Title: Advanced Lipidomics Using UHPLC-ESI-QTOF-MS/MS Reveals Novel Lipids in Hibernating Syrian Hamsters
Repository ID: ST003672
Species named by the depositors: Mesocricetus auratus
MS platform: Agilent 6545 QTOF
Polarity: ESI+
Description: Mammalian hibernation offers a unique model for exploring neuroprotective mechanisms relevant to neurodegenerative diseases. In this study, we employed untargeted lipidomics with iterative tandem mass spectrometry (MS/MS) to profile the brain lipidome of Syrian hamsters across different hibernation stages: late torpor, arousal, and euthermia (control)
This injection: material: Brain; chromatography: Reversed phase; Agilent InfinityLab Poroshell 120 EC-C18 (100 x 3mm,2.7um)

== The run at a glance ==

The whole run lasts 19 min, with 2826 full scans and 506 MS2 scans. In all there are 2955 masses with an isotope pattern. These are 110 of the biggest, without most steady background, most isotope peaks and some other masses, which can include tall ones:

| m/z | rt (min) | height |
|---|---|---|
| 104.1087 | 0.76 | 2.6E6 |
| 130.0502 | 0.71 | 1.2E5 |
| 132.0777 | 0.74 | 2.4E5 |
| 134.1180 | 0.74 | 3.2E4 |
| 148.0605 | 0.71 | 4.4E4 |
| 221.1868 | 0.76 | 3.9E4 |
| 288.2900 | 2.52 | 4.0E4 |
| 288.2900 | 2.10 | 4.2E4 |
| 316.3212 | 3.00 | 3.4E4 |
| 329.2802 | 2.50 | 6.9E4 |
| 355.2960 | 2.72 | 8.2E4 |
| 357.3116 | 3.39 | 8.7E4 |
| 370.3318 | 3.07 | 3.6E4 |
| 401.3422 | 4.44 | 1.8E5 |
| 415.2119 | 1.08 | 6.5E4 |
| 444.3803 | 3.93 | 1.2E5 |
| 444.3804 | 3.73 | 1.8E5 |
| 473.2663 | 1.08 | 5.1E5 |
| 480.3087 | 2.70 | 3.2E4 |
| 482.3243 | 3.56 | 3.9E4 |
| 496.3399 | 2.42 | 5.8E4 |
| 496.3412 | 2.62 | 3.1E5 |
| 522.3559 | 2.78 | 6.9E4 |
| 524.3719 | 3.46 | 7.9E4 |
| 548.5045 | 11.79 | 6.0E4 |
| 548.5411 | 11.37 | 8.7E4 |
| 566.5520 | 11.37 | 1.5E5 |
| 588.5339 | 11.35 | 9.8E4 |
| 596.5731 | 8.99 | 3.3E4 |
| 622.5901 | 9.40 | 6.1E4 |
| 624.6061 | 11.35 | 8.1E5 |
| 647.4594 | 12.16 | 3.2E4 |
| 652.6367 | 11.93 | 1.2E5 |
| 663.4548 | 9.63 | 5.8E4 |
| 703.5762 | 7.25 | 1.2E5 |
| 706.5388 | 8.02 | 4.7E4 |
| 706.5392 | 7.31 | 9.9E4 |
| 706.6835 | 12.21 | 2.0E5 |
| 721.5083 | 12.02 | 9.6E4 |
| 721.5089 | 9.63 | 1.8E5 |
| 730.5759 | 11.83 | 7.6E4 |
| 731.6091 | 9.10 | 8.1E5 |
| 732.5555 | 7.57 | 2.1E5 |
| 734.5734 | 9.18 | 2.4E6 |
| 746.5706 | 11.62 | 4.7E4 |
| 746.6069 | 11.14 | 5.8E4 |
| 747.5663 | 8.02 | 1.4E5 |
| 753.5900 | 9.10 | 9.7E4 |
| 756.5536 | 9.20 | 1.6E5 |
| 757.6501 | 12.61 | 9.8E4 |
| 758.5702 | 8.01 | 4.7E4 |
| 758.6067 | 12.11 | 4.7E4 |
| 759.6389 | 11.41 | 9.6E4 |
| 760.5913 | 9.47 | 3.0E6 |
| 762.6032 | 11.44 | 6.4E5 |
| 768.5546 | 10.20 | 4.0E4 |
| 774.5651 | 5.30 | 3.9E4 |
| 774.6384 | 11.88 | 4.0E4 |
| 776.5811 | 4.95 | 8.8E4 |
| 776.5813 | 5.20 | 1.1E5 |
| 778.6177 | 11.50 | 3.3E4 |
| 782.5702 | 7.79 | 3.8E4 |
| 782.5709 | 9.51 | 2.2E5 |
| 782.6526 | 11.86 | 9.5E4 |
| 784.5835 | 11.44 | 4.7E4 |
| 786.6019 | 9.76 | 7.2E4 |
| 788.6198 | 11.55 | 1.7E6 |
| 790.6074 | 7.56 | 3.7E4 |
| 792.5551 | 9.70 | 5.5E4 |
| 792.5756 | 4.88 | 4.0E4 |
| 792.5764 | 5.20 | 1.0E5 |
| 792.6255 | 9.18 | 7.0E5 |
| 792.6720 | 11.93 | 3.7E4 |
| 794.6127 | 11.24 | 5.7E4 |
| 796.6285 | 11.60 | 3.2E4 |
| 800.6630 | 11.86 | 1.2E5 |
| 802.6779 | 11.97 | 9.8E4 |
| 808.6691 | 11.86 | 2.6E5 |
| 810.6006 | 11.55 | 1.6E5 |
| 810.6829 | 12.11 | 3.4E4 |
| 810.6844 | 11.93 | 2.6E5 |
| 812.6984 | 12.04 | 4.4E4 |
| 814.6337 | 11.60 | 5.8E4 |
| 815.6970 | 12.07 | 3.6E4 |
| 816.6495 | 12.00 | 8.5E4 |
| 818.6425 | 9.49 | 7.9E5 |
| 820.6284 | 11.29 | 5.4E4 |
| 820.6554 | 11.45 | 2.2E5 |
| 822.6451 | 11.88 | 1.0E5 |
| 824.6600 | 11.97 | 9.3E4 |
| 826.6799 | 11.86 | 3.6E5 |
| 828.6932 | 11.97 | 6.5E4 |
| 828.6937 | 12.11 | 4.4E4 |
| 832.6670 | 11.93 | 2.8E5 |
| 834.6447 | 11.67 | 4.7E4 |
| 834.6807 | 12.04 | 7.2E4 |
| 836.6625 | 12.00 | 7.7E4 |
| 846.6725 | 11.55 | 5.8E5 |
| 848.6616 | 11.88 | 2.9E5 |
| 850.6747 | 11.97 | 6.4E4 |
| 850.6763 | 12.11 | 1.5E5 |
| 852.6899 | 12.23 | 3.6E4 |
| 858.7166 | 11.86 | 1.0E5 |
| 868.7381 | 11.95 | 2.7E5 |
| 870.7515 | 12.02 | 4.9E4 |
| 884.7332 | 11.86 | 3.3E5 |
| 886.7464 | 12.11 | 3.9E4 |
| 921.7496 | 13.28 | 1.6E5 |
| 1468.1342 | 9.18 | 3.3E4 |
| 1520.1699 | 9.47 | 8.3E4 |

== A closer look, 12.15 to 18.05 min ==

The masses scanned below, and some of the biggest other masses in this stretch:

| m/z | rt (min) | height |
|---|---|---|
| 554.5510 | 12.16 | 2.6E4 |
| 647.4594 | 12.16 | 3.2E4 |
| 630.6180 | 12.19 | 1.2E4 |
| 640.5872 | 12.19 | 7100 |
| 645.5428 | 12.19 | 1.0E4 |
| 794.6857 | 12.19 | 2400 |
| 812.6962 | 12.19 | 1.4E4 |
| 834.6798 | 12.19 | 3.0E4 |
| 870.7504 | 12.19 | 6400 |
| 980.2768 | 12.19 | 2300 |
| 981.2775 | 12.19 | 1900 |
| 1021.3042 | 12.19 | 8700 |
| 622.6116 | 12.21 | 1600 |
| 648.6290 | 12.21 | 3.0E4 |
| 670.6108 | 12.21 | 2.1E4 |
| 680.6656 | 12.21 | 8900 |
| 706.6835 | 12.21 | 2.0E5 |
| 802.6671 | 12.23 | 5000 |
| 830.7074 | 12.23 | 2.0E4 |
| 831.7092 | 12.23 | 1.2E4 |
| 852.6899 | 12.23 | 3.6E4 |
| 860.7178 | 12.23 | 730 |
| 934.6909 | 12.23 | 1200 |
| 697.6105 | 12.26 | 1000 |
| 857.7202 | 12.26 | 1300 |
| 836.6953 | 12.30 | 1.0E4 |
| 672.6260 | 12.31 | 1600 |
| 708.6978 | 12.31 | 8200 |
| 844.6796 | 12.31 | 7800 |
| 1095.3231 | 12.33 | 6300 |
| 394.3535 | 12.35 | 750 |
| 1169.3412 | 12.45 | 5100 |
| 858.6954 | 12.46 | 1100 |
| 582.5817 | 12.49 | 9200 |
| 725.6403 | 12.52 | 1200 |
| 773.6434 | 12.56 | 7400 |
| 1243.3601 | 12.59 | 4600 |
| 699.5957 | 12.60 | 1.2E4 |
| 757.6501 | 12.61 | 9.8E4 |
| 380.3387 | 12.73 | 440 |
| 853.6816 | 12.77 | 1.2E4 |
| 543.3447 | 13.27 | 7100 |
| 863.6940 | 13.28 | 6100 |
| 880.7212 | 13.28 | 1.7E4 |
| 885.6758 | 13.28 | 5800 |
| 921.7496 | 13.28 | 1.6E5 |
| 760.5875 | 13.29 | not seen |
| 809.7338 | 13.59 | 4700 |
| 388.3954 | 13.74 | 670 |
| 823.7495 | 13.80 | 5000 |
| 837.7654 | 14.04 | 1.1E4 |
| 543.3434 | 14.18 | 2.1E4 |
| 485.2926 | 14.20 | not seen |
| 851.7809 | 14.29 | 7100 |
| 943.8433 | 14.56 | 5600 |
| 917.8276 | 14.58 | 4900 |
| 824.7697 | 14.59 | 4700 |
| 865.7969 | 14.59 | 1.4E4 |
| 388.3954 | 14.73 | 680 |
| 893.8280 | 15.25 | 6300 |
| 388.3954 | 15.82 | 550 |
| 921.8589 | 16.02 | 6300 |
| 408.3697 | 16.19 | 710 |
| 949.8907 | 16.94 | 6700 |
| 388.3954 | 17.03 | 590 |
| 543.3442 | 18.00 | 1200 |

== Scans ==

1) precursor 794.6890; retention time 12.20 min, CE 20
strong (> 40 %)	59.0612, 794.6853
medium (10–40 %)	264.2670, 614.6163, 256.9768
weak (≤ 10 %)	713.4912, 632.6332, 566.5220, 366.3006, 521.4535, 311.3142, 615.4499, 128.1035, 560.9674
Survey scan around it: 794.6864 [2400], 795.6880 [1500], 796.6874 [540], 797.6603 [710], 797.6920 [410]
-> Ion formula C48H92NO7+; adduct and structure open. Another ion of the same compound would help confirm this.

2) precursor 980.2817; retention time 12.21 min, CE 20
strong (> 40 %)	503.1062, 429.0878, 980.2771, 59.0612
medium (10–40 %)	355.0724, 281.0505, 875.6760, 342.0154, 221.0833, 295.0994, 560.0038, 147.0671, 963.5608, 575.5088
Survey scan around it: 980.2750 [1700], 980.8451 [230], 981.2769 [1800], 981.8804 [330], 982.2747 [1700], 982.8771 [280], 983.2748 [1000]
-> Low-mass fragments fit 59.0612 C2H7N2+. No formula scored well. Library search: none.

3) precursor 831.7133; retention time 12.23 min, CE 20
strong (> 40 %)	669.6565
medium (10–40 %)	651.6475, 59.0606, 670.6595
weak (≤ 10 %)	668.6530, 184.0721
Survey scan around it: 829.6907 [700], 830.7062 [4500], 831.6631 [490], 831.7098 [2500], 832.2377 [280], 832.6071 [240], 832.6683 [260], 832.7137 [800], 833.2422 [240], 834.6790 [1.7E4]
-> Ion formula C48H96NO9+; adduct and structure open. Likely class: Sphingolipids. The selected precursor is its M+1 isotope peak.

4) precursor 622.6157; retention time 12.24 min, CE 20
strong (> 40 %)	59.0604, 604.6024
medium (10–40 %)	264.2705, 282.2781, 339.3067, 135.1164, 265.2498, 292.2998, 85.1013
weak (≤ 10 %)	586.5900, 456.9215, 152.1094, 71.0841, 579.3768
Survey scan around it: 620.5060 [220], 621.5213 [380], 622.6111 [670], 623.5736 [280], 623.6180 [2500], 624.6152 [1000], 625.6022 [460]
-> Neutral losses: H2O to 604.6024. Low-mass fragments fit 85.1013 C6H13+, 71.0841 C5H11+, 59.0604 C2H7N2+. No formula scored well. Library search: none.

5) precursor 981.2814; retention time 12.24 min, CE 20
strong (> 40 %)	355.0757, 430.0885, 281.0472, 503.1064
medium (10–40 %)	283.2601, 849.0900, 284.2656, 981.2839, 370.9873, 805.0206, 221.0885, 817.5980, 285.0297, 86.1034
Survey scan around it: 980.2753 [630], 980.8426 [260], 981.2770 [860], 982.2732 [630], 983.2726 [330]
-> No formula scored well. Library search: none.

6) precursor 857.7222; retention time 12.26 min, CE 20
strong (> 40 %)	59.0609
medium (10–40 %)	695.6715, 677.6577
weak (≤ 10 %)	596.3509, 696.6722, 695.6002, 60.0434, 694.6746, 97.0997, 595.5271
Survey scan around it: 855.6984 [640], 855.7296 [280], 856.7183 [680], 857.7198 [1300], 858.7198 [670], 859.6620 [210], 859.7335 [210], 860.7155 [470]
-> Neutral losses: C6H10O5 to 695.6715, C6H12O6 to 677.6577. Low-mass fragments fit 97.0997 C7H13+, 60.0434 C2H6NO+, 59.0609 C2H7N2+. No formula scored well. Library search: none.

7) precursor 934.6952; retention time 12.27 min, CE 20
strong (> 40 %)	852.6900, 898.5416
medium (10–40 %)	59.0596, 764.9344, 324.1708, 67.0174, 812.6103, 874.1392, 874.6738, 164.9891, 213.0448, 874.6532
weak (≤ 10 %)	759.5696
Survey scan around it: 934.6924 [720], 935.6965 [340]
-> Neutral losses: C2H4O2 to 874.6738. Low-mass fragments fit 59.0596 C2H7N2+. No formula scored well. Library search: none.

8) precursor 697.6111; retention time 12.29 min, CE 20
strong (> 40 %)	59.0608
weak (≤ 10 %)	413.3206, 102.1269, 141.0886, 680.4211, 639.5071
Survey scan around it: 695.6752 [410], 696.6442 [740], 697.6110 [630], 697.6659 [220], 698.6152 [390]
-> Low-mass fragments fit 102.1269 C6H16N+, 59.0608 C2H7N2+. No formula scored well. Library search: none.

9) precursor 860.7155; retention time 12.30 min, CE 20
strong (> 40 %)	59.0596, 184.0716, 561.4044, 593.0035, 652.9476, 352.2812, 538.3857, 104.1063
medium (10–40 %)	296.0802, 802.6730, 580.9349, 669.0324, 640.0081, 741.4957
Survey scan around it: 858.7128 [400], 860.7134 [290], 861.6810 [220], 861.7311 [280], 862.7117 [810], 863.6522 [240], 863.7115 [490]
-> Lipid: PC 41:0 (C49H98NO8P, [M+H]+). Sum composition; the individual chains are not resolved.
Peaks: 104.1063 C5H14NO+ | 184.0716 C5H15NO4P+ | 352.2812 C21H38NO3+ | 538.3857 C27H57NO7P+ | 802.6730 C46H93NO7P+ loss of C3H6O

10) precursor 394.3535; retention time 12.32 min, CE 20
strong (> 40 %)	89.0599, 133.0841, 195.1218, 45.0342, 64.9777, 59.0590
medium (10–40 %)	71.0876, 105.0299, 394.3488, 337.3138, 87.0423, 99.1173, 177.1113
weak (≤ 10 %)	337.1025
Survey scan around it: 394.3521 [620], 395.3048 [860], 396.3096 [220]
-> Tentatively 2-[2-[2-(2-tridecoxyethoxy)ethoxy]ethoxy]ethanol, CCCCCCCCCCCCCOCCOCCOCCOCCO or a related isomer (C21H44O5, [M+NH4]+).
Peaks: 45.0342 C2H5O+ | 87.0423 C4H7O2+ | 99.1173 C7H15+ | 195.1218 C8H19O5+ | 394.3488 C21H48NO5+ precursor

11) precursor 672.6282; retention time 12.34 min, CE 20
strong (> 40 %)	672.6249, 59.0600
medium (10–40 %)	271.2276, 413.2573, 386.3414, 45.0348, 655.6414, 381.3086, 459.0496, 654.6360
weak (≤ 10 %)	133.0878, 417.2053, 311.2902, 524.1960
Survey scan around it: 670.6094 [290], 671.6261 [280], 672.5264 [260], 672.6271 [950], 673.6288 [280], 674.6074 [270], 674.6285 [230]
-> Low-mass fragments fit 59.0600 C2H7N2+, 45.0348 C2H5O+. No formula scored well. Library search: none.

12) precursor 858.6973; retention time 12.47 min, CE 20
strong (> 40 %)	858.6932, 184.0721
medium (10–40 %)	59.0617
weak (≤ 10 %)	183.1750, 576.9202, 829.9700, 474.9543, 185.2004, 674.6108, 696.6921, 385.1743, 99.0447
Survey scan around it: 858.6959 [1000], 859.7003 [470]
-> Fragments are those of a phosphatidylcholine. Mass fits PC 41:1, C49H96NO8P, as [M+H]+. Only the total of carbons and double bonds is known.
Peaks: 99.0447 C5H7O2+ | 183.1750 C12H23O+ | 184.0721 C5H15NO4P+ | 674.6108 C43H80NO4+ | 858.6932 C49H97NO8P+ precursor

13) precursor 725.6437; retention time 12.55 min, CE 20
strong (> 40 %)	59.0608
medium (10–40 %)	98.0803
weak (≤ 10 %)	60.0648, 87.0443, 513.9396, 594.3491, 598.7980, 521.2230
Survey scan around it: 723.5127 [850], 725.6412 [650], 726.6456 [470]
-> Low-mass fragments fit 87.0443 C4H7O2+, 59.0608 C2H7N2+. No formula scored well. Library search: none.

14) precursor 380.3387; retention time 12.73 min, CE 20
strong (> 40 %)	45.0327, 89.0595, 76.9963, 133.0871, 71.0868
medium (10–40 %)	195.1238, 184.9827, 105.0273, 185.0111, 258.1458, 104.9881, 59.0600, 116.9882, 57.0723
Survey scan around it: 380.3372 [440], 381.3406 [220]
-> Low-mass fragments fit 89.0595 C4H9O2+, 71.0868 C5H11+, 59.0600 C2H7N2+, 45.0327 C2H5O+. Commonly read as 89.0595 (polyethylene glycol unit), though other structures fit. No formula scored well. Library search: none.

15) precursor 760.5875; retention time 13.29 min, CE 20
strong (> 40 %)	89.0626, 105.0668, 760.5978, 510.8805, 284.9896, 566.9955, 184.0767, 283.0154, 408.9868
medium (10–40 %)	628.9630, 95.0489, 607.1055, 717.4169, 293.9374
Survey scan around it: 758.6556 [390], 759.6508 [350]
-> Best ion formula, uncertain: C42H83NO8P+.

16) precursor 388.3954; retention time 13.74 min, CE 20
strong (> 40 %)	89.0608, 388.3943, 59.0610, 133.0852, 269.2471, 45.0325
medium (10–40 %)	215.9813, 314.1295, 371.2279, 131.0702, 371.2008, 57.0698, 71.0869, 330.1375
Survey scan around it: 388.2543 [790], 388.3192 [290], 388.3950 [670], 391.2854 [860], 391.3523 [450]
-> Low-mass fragments fit 89.0608 C4H9O2+, 71.0869 C5H11+, 59.0610 C2H7N2+, 57.0698 C4H9+, 45.0325 C2H5O+. Commonly read as 89.0608 (polyethylene glycol unit), though other structures fit. No formula scored well. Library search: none. The spectrum may be mixed.

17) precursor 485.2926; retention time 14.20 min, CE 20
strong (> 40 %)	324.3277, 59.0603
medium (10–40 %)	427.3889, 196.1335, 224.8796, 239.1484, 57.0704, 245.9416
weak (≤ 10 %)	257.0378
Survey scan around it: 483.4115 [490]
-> Low-mass fragments fit 59.0603 C2H7N2+, 57.0704 C4H9+. No formula scored well. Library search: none.

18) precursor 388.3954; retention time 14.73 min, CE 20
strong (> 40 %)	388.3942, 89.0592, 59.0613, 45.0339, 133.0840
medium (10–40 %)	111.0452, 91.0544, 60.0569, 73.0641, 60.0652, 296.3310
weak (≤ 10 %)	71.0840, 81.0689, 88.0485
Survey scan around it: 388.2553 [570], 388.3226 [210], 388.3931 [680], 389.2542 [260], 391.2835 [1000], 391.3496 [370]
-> Low-mass fragments fit 89.0592 C4H9O2+, 71.0840 C5H11+, 59.0613 C2H7N2+, 45.0339 C2H5O+. Commonly read as 89.0592 (polyethylene glycol unit), though other structures fit. No formula scored well. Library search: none. The spectrum may be mixed.

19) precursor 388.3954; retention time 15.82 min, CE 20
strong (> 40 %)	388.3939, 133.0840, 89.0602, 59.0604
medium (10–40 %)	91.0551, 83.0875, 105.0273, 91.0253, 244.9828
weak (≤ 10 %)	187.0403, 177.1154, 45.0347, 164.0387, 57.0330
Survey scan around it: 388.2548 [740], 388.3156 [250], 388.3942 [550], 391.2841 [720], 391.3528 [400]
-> Low-mass fragments fit 89.0602 C4H9O2+, 59.0604 C2H7N2+, 57.0330 C3H5O+, 45.0347 C2H5O+. Commonly read as 89.0602 (polyethylene glycol unit), though other structures fit. No formula scored well. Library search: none. The spectrum may be mixed.

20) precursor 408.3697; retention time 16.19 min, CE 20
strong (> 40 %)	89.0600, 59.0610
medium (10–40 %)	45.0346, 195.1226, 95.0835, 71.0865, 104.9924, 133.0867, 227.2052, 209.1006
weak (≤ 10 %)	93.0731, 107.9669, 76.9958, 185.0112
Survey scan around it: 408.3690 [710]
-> Best ion formula, uncertain: C22H50NO5+. The call may need more than this one scan.
Peaks: 45.0346 C2H5O+ | 71.0865 C5H11+ | 95.0835 C7H11+ | 195.1226 C8H19O5+
Ranked candidates for C22H46O5 [M+NH4]+: 2-[2-[2-(2-tetradecoxyethoxy)ethoxy]ethoxy]ethanol, CCCCCCCCCCCCCCOCCOCCOCCOCCO (0.13) | not listed (0.87)

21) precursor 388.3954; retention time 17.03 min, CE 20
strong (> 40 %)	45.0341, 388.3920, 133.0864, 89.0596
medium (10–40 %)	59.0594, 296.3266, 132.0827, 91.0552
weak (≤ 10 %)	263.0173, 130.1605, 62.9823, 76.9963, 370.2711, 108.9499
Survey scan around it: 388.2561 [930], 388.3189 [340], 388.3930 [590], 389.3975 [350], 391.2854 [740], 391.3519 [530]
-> Low-mass fragments fit 130.1605 C8H20N+, 89.0596 C4H9O2+, 59.0594 C2H7N2+, 45.0341 C2H5O+. Commonly read as 89.0596 (polyethylene glycol unit), though other structures fit. No formula scored well. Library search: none. The spectrum may be mixed.

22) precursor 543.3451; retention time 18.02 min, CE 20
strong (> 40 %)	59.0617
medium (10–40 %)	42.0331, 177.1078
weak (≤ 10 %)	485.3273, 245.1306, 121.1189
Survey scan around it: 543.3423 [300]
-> Low-mass fragments fit 59.0617 C2H7N2+, 42.0331 C2H4N+. No formula scored well. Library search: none.

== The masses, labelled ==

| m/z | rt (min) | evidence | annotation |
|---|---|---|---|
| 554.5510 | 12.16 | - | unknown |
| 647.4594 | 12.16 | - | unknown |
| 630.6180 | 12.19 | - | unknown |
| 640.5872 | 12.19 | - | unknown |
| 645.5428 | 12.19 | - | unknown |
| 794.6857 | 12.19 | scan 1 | probably C48H92NO7+ |
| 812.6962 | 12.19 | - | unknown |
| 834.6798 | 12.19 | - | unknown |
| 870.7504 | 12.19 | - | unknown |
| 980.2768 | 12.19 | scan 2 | unknown |
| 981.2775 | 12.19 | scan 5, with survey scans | probably an isotope peak of 980.2768 |
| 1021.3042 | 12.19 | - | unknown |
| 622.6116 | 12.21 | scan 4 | unknown |
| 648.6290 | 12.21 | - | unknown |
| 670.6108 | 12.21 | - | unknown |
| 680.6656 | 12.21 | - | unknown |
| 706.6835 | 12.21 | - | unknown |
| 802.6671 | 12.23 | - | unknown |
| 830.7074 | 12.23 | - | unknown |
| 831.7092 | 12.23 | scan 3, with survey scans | probably an isotope peak of 830.7074 |
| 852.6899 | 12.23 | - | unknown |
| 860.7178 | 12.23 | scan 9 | PC 41:0, C49H98NO8P [M+H]+ |
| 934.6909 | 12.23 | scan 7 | unknown |
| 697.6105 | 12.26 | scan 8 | unknown |
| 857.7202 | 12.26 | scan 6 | unknown |
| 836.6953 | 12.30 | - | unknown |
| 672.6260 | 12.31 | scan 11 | unknown |
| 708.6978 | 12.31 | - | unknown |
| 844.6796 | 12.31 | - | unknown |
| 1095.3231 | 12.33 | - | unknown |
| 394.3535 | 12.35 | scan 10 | tentatively 2-[2-[2-(2-tridecoxyethoxy)ethoxy]ethoxy]ethanol or an isomer, C21H44O5 [M+NH4]+, usually a lab contaminant |
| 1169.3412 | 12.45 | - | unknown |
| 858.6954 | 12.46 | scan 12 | PC 41:1, C49H96NO8P [M+H]+ |
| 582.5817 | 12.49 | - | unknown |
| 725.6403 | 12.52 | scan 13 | unknown |
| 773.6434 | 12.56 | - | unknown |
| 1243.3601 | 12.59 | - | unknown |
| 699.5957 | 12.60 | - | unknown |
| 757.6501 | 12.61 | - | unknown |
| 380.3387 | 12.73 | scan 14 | unknown |
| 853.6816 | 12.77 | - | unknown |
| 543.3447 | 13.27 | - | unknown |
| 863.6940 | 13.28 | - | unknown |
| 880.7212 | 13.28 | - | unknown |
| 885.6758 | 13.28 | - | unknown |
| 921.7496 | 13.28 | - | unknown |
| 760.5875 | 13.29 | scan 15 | tentatively C42H83NO8P+ (not in the survey scan, so doubtful) |
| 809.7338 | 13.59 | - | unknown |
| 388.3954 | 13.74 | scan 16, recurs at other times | unknown (perhaps background, or a peak's tail) |
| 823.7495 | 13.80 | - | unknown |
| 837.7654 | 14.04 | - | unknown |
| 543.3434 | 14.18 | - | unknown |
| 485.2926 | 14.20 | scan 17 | unknown |
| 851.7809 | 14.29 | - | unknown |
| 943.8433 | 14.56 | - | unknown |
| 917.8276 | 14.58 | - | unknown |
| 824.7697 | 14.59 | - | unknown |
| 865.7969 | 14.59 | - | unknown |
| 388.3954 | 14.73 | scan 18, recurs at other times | unknown (perhaps background, or a peak's tail) |
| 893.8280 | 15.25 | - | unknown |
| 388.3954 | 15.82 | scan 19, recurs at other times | unknown (perhaps background, or a peak's tail) |
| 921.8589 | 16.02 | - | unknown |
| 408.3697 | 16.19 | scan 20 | tentatively C22H50NO5+ |
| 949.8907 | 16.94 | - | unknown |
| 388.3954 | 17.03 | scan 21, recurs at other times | unknown (perhaps background, or a peak's tail) |
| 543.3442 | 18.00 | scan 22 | unknown |